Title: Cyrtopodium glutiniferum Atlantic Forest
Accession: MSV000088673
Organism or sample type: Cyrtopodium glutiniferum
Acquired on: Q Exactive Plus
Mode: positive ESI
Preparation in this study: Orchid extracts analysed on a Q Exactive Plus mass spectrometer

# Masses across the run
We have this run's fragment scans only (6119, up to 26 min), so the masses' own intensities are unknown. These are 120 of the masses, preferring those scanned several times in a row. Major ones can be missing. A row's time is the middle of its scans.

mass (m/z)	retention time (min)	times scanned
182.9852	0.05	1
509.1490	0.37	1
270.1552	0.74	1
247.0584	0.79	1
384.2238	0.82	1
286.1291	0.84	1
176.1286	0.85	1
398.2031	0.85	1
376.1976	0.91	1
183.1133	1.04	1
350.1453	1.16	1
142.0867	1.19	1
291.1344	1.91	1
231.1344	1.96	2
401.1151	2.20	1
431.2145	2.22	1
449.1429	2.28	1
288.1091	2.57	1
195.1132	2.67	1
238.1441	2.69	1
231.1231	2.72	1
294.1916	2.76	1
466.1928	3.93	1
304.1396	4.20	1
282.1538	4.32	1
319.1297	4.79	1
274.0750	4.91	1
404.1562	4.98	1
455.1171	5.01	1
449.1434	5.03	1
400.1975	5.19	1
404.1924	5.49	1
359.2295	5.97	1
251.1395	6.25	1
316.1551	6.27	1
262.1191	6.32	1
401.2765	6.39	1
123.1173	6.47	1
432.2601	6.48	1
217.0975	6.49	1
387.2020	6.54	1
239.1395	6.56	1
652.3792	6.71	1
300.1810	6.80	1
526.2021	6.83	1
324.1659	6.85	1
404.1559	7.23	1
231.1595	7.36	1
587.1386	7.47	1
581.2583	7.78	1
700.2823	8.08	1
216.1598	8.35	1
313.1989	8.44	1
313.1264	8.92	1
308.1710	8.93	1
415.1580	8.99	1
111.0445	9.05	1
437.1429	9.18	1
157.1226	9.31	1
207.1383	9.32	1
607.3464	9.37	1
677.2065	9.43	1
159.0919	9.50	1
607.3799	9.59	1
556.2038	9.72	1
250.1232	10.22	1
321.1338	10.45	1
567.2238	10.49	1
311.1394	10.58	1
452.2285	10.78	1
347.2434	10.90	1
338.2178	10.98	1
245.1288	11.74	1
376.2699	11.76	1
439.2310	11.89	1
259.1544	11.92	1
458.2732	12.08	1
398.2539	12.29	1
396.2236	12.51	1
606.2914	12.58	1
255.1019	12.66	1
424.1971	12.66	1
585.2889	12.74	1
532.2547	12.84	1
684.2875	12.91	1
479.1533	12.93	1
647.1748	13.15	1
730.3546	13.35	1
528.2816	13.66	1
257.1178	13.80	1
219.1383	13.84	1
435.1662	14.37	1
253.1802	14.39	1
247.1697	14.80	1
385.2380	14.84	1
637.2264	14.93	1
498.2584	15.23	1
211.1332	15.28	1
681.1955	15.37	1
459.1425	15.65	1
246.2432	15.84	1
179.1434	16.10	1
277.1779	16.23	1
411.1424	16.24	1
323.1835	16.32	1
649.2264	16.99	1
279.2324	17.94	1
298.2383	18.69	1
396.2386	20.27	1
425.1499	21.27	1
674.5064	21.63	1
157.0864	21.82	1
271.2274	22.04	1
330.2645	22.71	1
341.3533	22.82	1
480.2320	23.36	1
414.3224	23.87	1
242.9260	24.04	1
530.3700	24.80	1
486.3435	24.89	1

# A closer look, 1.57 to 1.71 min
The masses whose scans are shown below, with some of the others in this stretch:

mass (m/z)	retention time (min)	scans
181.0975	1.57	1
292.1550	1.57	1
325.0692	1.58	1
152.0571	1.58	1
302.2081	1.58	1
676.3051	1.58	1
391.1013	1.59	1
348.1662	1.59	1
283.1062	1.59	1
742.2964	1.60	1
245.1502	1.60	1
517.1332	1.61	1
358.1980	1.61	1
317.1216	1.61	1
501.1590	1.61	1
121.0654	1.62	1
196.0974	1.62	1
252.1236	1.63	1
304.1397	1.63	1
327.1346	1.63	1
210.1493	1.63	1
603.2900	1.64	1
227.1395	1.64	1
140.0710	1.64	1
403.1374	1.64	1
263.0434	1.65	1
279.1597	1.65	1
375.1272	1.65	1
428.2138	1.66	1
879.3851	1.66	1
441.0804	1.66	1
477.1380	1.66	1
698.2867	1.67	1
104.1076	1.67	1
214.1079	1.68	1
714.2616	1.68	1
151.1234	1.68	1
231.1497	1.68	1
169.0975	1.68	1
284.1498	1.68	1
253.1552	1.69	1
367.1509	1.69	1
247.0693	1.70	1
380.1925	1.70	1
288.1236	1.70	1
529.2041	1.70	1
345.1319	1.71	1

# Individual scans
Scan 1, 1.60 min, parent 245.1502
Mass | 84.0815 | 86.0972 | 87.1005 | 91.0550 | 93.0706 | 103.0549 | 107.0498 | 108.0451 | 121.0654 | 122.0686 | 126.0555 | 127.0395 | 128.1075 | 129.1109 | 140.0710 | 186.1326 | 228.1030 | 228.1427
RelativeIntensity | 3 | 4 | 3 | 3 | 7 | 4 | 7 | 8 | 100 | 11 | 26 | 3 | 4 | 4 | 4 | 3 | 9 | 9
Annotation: Ion formula probably C11H21N2O4+. Estimated probability 0.87.
Peaks:
140.0710 C7H10NO2+
128.1075 C7H14NO+
126.0555 C6H8NO2+
121.0654 C8H9O+
108.0451 C6H6NO+
107.0498 C7H7O+
93.0706 C7H9+
86.0972 C5H12N+

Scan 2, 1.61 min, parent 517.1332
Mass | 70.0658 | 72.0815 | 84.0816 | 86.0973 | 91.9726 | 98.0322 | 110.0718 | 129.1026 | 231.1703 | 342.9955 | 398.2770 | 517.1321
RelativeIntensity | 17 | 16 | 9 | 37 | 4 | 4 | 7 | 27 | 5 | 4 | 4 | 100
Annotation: Fragments with one fitting formula: 129.1026 C6H13N2O+, 110.0718 C5H8N3+, 86.0973 C5H12N+, 84.0816 C5H10N+, 72.0815 C4H10N+, 70.0658 C4H8N+. Possible markers: 110.0718 (histidine immonium), 86.0973 (leucine or isoleucine immonium), 84.0816 (lysine or pipecolate immonium).

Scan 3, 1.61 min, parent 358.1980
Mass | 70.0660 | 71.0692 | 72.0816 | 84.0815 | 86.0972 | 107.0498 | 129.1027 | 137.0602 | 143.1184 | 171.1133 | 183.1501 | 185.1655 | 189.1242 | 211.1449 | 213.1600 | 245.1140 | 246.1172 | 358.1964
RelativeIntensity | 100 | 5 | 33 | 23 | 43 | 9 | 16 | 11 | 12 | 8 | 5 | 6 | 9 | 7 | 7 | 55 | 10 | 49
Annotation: Tentatively Ile-Pro-Glu, CCC(C)C(N)C(=O)N1CCCC1C(=O)NC(CCC(=O)O)C(=O)O or a related isomer (C16H27N3O6, [M+H]+). Estimated probability 0.50.
Peaks:
358.1964 precursor
245.1140 C10H17N2O5+
213.1600 C11H21N2O2+
211.1449 C11H19N2O2+
189.1242 C8H17N2O3+
185.1655 C10H21N2O+
183.1501 C10H19N2O+
171.1133 C8H15N2O2+
143.1184 C7H15N2O+
137.0602 C8H9O2+
129.1027 C6H13N2O+
107.0498 C7H7O+
86.0972 C5H12N+
84.0815 C5H10N+
72.0816 C4H10N+
70.0660 C4H8N+
Candidates for C16H27N3O6 [M+H]+, with the chance of each:
0.08 Ile-Pro-Glu, CCC(C)C(N)C(=O)N1CCCC1C(=O)NC(CCC(=O)O)C(=O)O
0.04 Leu-Pro-Glu, CC(C)CC(N)C(=O)N1CCCC1C(=O)NC(CCC(=O)O)C(=O)O
0.88 other

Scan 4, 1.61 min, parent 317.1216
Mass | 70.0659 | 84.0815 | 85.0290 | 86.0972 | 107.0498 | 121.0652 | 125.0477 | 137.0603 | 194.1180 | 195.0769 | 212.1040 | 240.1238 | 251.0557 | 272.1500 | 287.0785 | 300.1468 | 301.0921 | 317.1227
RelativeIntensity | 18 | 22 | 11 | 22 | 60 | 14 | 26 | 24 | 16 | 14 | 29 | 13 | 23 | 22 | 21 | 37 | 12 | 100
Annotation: Fragments with one fitting formula: 121.0652 C8H9O+, 107.0498 C7H7O+, 86.0972 C5H12N+, 85.0290 C4H5O2+, 84.0815 C5H10N+, 70.0659 C4H8N+. Possible markers: 86.0972 (leucine or isoleucine immonium), 84.0815 (lysine or pipecolate immonium), 70.0659 (proline immonium).

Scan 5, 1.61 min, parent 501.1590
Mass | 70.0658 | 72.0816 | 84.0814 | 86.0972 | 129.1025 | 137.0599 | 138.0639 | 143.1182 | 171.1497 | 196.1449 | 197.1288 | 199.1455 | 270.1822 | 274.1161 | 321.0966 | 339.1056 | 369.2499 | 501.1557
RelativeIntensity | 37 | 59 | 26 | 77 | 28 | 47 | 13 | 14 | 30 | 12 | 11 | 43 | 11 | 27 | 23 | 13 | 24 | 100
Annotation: Losses from the precursor: C6H12O6 to 321.0966. Fragments with one fitting formula: 171.1497 C9H19N2O+, 143.1182 C7H15N2O+, 129.1025 C6H13N2O+, 86.0972 C5H12N+, 84.0814 C5H10N+, 72.0816 C4H10N+, 70.0658 C4H8N+. Possible markers: 86.0972 (leucine or isoleucine immonium), 84.0814 (lysine or pipecolate immonium), 70.0658 (proline immonium).

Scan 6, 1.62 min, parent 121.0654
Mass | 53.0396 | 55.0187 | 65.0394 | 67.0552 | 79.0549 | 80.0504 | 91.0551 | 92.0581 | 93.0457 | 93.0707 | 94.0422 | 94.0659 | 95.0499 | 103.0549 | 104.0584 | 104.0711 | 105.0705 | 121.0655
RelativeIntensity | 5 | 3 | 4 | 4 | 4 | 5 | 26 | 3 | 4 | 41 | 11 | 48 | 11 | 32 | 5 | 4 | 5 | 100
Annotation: Ion formula C8H9O+; adduct and structure open. May be an in-source fragment. Estimated probability 1.00.
Peaks:
121.0655 precursor
103.0549 C8H7+
95.0499 C6H7O+
94.0422 C6H6O+•
93.0707 C7H9+
91.0551 C7H7+
79.0549 C6H7+
67.0552 C5H7+
65.0394 C5H5+
55.0187 C3H3O+
53.0396 C4H5+

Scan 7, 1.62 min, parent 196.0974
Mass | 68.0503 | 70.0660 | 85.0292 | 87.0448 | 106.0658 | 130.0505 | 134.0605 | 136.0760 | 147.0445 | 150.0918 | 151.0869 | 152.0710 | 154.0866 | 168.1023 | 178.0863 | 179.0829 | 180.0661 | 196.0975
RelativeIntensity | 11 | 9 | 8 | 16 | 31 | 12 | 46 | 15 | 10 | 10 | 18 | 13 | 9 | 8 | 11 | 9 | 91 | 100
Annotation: Ion formula C10H14NO3+; adduct and structure open. Estimated probability 0.99.
Peaks:
196.0975 precursor
180.0661 C9H10NO3+
178.0863 C10H12NO2+
168.1023 C9H14NO2+
154.0866 C8H12NO2+
152.0710 C8H10NO2+
150.0918 C9H12NO+
147.0445 C9H7O2+
136.0760 C8H10NO+
134.0605 C8H8NO+
130.0505 C5H8NO3+
106.0658 C7H8N+
87.0448 C4H7O2+
85.0292 C4H5O2+
70.0660 C4H8N+
68.0503 C4H6N+

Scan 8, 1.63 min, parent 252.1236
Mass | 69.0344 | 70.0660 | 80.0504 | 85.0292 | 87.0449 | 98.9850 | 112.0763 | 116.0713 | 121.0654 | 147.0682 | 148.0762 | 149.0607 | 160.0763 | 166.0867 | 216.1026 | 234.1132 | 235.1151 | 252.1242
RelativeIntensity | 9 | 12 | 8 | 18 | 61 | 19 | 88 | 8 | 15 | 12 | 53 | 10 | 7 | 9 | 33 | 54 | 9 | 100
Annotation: Ion C13H18NO4+, likely [M+H]+ of C13H17NO4; structure open. Estimated probability 0.85.
Peaks:
252.1242 precursor
234.1132 C13H16NO3+
216.1026 C13H14NO2+
166.0867 C9H12NO2+
160.0763 C10H10NO+
149.0607 C9H9O2+
148.0762 C9H10NO+
147.0682 C9H9NO+•
121.0654 C8H9O+
116.0713 C5H10NO2+
112.0763 C6H10NO+
87.0449 C4H7O2+
85.0292 C4H5O2+
80.0504 C5H6N+
70.0660 C4H8N+
69.0344 C4H5O+

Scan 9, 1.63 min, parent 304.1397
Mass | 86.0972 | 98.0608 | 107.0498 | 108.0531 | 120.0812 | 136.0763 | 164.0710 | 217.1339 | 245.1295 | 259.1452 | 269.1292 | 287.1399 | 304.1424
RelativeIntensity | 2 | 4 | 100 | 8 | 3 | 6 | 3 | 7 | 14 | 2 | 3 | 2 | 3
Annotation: Ion C13H22NO7+, likely [M+NH4]+ of C13H18O7; structure open. Estimated probability 0.95. Likely class: Organooxygen compounds.
Peaks:
304.1424 precursor
107.0498 C7H7O+
Candidates for C13H18O7 [M+NH4]+, with the chance of each:
0.25 Salicin, OCc1ccccc1OC1OC(CO)C(O)C(O)C1O
0.03 2-hydroxybenzyl beta-d-glucopyranoside, OCC1OC(OCc2ccccc2O)C(O)C(O)C1O
0.03 OCc1ccccc1OC1C(CO)OC(O)C(O)C1O
0.69 other

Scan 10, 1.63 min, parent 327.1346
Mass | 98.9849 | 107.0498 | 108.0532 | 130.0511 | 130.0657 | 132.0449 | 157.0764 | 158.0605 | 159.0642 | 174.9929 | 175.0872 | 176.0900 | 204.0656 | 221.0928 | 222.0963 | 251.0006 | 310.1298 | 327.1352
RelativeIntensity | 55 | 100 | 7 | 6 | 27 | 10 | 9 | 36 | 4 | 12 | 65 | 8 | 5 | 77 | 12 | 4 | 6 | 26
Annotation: Ion C18H19N2O4+, likely [M+H]+ of C18H18N2O4; structure open. Estimated probability 0.96.
Peaks:
327.1352 precursor
221.0928 C11H13N2O3+
175.0872 C10H11N2O+
158.0605 C10H8NO+
157.0764 C10H9N2+
132.0449 C8H6NO+
130.0657 C9H8N+
130.0511 C5H8NO3+
107.0498 C7H7O+

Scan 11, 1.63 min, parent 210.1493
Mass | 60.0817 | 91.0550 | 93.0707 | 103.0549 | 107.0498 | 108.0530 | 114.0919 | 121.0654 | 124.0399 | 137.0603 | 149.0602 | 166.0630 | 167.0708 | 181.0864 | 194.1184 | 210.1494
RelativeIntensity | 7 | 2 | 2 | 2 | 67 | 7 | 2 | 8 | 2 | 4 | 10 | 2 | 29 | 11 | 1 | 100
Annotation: Ion formula C12H20NO2+; adduct and structure open. Estimated probability 1.00.
Peaks:
210.1494 precursor
137.0603 C8H9O2+
121.0654 C8H9O+
107.0498 C7H7O+
60.0817 C3H10N+

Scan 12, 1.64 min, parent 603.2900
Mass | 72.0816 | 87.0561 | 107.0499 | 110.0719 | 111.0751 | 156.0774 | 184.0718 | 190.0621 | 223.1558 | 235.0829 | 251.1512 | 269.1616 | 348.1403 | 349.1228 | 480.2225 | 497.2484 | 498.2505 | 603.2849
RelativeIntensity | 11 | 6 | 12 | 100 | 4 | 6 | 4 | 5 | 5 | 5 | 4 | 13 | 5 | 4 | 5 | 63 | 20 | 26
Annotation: Ion C27H39N8O8+, likely [M+H]+ of C27H38N8O8; structure open. Estimated probability 0.94. Likely class: Polypeptides.
Peaks:
603.2849 precursor
497.2484 C20H33N8O7+
480.2225 C20H30N7O7+
349.1228 C9H17N8O7+
190.0621 C9H8N3O2+
156.0774 C6H10N3O2+
110.0719 C5H8N3+
107.0499 C7H7O+
87.0561 C3H7N2O+
72.0816 C4H10N+

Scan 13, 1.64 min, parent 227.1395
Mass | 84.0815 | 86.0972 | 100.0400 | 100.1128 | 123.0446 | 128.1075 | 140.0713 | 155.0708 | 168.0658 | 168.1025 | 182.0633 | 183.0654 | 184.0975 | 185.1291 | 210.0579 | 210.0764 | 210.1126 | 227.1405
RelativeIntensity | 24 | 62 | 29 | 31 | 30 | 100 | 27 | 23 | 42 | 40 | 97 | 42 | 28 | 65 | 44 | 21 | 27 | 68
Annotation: Ion C11H19N2O3+, likely [M+H]+ of C11H18N2O3; structure open. Estimated probability 0.80.
Peaks:
227.1405 precursor
185.1291 C9H17N2O2+
184.0975 C9H14NO3+
168.1025 C9H14NO2+
168.0658 C8H10NO3+
155.0708 C8H11O3+
140.0713 C7H10NO2+
128.1075 C7H14NO+
123.0446 C7H7O2+
100.1128 C6H14N+
100.0400 C4H6NO2+
86.0972 C5H12N+
84.0815 C5H10N+

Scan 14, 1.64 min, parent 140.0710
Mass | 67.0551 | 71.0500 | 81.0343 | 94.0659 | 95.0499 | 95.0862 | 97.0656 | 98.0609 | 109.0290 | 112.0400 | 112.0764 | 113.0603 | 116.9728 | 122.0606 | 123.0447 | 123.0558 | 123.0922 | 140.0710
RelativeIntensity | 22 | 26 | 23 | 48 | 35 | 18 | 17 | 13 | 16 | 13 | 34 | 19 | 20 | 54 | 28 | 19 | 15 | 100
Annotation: Ion formula C7H10NO2+; adduct and structure open. Estimated probability 0.97.
Peaks:
140.0710 precursor
123.0447 C7H7O2+
122.0606 C7H8NO+
113.0603 C6H9O2+
112.0764 C6H10NO+
112.0400 C5H6NO2+
109.0290 C6H5O2+
98.0609 C5H8NO+
97.0656 C6H9O+
95.0499 C6H7O+
94.0659 C6H8N+
81.0343 C5H5O+
71.0500 C4H7O+
67.0551 C5H7+

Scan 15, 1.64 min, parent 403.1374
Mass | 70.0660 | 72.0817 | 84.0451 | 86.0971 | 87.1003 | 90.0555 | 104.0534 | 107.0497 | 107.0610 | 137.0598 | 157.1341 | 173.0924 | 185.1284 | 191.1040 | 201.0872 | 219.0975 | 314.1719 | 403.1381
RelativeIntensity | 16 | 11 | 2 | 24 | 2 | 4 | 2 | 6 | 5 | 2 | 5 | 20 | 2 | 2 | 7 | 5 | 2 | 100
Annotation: Fragments with one fitting formula: 157.1341 C8H17N2O+, 107.0610 C6H7N2+, 107.0497 C7H7O+, 90.0555 C3H8NO2+, 86.0971 C5H12N+, 84.0451 C4H6NO+, 70.0660 C4H8N+. Possible markers: 86.0971 (leucine or isoleucine immonium), 70.0660 (proline immonium).

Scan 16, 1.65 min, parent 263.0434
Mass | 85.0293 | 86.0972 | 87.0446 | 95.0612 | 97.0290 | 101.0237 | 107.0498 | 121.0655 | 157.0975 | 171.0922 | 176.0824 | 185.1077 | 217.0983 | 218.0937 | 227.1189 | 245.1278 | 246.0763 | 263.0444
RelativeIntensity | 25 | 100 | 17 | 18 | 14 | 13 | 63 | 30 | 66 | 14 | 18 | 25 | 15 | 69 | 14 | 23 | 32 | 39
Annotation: Fragments with one fitting formula: 107.0498 C7H7O+, 101.0237 C4H5O3+, 97.0290 C5H5O2+, 95.0612 C5H7N2+, 87.0446 C4H7O2+, 85.0293 C4H5O2+.

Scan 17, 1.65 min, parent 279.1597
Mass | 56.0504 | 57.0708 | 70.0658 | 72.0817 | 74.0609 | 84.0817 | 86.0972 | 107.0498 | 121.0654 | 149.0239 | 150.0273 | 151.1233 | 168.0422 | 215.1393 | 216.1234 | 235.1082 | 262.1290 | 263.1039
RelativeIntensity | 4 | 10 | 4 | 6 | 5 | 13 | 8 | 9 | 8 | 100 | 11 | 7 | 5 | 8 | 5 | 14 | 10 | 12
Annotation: Fragments with one fitting formula: 149.0239 C8H5O3+, 121.0654 C8H9O+, 107.0498 C7H7O+, 86.0972 C5H12N+, 84.0817 C5H10N+, 74.0609 C3H8NO+. Possible markers: 149.0239 (phthalate).

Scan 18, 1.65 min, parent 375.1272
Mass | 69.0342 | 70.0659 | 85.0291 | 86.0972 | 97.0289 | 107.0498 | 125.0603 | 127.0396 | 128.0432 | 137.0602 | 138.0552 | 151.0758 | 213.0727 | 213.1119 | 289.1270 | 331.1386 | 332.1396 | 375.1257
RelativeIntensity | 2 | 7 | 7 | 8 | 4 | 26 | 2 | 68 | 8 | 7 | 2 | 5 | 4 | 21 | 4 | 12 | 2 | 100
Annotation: Losses from the precursor: CO2 to 331.1386. Fragments with one fitting formula: 127.0396 C6H7O3+, 107.0498 C7H7O+, 97.0289 C5H5O2+, 86.0972 C5H12N+, 85.0291 C4H5O2+, 70.0659 C4H8N+.

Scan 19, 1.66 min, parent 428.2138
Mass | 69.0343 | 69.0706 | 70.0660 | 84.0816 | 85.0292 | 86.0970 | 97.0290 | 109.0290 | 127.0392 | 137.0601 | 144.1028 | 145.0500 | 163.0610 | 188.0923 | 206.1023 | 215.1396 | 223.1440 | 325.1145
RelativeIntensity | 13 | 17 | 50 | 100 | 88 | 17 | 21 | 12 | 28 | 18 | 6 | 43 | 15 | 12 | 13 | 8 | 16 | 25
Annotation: Ion formula C17H34NO11+; adduct and structure open. Estimated probability 0.99.
Peaks:
325.1145 C12H21O10+
188.0923 C8H14NO4+
163.0610 C6H11O5+
145.0500 C6H9O4+
137.0601 C8H9O2+
127.0392 C6H7O3+
109.0290 C6H5O2+
97.0290 C5H5O2+
85.0292 C4H5O2+
69.0706 C5H9+
69.0343 C4H5O+

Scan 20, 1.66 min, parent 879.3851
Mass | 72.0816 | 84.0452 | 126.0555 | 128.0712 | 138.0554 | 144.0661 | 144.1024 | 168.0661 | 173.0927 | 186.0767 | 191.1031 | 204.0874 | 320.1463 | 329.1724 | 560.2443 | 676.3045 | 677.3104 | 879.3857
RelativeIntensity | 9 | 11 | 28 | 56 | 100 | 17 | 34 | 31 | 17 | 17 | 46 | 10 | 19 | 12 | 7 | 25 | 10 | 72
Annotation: Ion C36H59N6O19+, likely [M+H]+ of C36H58N6O19; structure open. Estimated probability 0.90. Likely class: Carboxylic acids and derivatives.
Peaks:
879.3857 precursor
560.2443 C19H38N5O14+
329.1724 C15H25N2O6+
320.1463 C12H22N3O7+
204.0874 C8H14NO5+
191.1031 C7H15N2O4+
186.0767 C8H12NO4+
173.0927 C7H13N2O3+
168.0661 C8H10NO3+
144.1024 C7H14NO2+
144.0661 C6H10NO3+
138.0554 C7H8NO2+
128.0712 C6H10NO2+
126.0555 C6H8NO2+
84.0452 C4H6NO+
72.0816 C4H10N+
Candidates for C36H58N6O19 [M+H]+, with the chance of each:
0.17 CC(=O)NC1C(OC2C3COC(O3)C(NC(C)=O)C2OC(C)C(=O)NC(C(=O)NC(CCC(=O)NC(CCCC(N)C(=O)O)C(=O)O)C(=O)O)C(C)C)OC(CO)C(O)C1O (in silico)
0.83 other

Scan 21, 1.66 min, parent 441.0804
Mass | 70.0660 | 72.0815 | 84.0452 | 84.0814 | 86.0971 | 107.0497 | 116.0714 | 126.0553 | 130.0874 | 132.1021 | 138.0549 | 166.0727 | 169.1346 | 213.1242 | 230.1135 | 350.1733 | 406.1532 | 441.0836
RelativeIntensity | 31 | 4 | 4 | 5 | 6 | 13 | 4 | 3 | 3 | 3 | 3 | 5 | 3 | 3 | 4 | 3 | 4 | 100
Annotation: Fragments with one fitting formula: 169.1346 C9H17N2O+, 166.0727 C6H8N5O+, 132.1021 C6H14NO2+, 130.0874 C6H12NO2+, 126.0553 C6H8NO2+, 116.0714 C5H10NO2+, 107.0497 C7H7O+, 86.0971 C5H12N+, 84.0814 C5H10N+, 84.0452 C4H6NO+, 72.0815 C4H10N+, 70.0660 C4H8N+. Possible markers: 86.0971 (leucine or isoleucine immonium), 84.0814 (lysine or pipecolate immonium), 70.0660 (proline immonium). Candidate ion formulas, none certain: C18H21N2O7S2+, score 0.08.

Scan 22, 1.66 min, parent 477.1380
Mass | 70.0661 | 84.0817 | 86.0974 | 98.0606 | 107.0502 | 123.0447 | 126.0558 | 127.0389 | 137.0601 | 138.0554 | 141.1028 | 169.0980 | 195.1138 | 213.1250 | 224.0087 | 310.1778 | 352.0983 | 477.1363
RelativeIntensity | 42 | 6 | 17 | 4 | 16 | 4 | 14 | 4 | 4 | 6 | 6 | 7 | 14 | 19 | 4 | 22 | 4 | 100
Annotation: Fragments with one fitting formula: 169.0980 C8H13N2O2+, 141.1028 C7H13N2O+, 138.0554 C7H8NO2+, 126.0558 C6H8NO2+, 123.0447 C7H7O2+, 107.0502 C7H7O+, 98.0606 C5H8NO+, 86.0974 C5H12N+, 84.0817 C5H10N+. Possible markers: 86.0974 (leucine or isoleucine immonium).

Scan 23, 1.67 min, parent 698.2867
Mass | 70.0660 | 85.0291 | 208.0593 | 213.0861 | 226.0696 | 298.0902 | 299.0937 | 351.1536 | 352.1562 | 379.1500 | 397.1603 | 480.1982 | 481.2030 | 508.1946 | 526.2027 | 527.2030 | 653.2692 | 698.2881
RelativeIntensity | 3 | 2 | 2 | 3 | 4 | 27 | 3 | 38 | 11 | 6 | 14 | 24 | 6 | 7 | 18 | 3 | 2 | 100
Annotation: Ion formula probably C28H45N5NaO14+. This ion alone may not settle the call. Estimated probability 0.70.
Peaks:
698.2881 precursor
653.2692 C27H42N4NaO13+
480.1982 C20H31N3NaO9+
397.1603 C16H26N2NaO8+
379.1500 C16H24N2NaO7+
298.0902 C8H16N3O9+
226.0696 C8H13NNaO5+
213.0861 C7H14N2NaO4+
208.0593 C8H11NNaO4+
85.0291 C4H5O2+
70.0660 C4H8N+

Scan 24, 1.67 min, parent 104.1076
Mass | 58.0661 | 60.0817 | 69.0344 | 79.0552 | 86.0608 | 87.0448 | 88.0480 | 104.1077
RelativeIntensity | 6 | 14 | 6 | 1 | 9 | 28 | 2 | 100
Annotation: Ion formula C5H14NO+; adduct and structure open. May be an in-source fragment.

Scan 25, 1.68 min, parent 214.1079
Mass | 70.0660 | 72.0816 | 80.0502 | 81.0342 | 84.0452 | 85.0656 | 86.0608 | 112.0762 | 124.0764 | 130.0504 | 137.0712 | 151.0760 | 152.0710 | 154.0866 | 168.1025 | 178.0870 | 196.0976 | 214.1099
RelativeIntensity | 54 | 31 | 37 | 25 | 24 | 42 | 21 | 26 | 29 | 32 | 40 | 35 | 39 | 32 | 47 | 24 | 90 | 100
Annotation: Ion C10H16NO4+, likely [M+H]+ of C10H15NO4; structure open. Estimated probability 0.84.
Peaks:
214.1099 precursor
196.0976 C10H14NO3+
178.0870 C10H12NO2+
168.1025 C9H14NO2+
154.0866 C8H12NO2+
152.0710 C8H10NO2+
151.0760 C9H11O2+
130.0504 C5H8NO3+
124.0764 C7H10NO+
112.0762 C6H10NO+
86.0608 C4H8NO+
85.0656 C5H9O+
84.0452 C4H6NO+
81.0342 C5H5O+
80.0502 C5H6N+
72.0816 C4H10N+
70.0660 C4H8N+

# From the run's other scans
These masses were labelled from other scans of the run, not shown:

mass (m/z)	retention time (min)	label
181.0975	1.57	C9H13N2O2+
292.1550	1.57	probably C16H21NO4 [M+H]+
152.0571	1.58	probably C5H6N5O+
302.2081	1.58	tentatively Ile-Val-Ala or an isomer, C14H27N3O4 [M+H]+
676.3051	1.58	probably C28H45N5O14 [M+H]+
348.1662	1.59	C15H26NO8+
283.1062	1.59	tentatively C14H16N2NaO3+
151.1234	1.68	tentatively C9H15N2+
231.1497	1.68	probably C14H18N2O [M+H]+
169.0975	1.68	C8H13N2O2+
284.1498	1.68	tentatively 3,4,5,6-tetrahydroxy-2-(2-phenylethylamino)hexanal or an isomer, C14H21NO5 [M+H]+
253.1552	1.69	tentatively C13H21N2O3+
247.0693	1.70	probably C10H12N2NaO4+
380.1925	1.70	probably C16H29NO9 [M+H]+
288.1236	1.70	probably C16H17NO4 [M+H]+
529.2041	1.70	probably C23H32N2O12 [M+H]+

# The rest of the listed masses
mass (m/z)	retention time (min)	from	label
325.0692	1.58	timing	probably [M+K]+ of the molecule that gives 304.1397 (C13H18O7)
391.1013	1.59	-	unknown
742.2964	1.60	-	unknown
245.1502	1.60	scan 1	tentatively C11H21N2O4+
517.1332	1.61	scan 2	unknown
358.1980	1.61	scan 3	tentatively Ile-Pro-Glu or an isomer, C16H27N3O6 [M+H]+
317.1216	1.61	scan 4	unknown
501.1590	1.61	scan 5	unknown
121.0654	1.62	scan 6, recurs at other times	C8H9O+ (perhaps background, or a peak's tail)
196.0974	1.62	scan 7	C10H14NO3+
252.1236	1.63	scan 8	probably C13H17NO4 [M+H]+
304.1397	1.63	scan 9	probably C13H18O7 [M+NH4]+
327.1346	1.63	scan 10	probably C18H18N2O4 [M+H]+
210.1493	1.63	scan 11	C12H20NO2+
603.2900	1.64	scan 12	probably C27H38N8O8 [M+H]+
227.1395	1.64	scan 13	probably C11H18N2O3 [M+H]+
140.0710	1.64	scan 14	C7H10NO2+
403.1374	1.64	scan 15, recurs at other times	unknown (perhaps background, or a peak's tail)
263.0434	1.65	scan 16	unknown
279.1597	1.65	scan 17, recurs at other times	unknown (perhaps background, or a peak's tail)
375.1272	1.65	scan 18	unknown
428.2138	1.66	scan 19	C17H34NO11+
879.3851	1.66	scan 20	probably C36H58N6O19 [M+H]+
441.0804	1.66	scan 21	unknown
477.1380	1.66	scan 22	unknown
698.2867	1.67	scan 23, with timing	probably [M+Na]+ of the molecule that gives 676.3051 (C28H45N5O14)
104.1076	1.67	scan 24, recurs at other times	probably C5H14NO+ (perhaps background, or a peak's tail)
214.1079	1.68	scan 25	probably C10H15NO4 [M+H]+
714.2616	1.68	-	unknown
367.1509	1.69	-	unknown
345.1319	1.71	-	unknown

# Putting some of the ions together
- At 1.58 min, 2 masses probably come from one molecule, C28H45N5O14: 676.3051 [M+H]+ and 698.2867 [M+Na]+.
- At 1.63 min, 2 masses probably come from one molecule, C13H18O7: 304.1397 [M+NH4]+ and 325.0692 [M+K]+.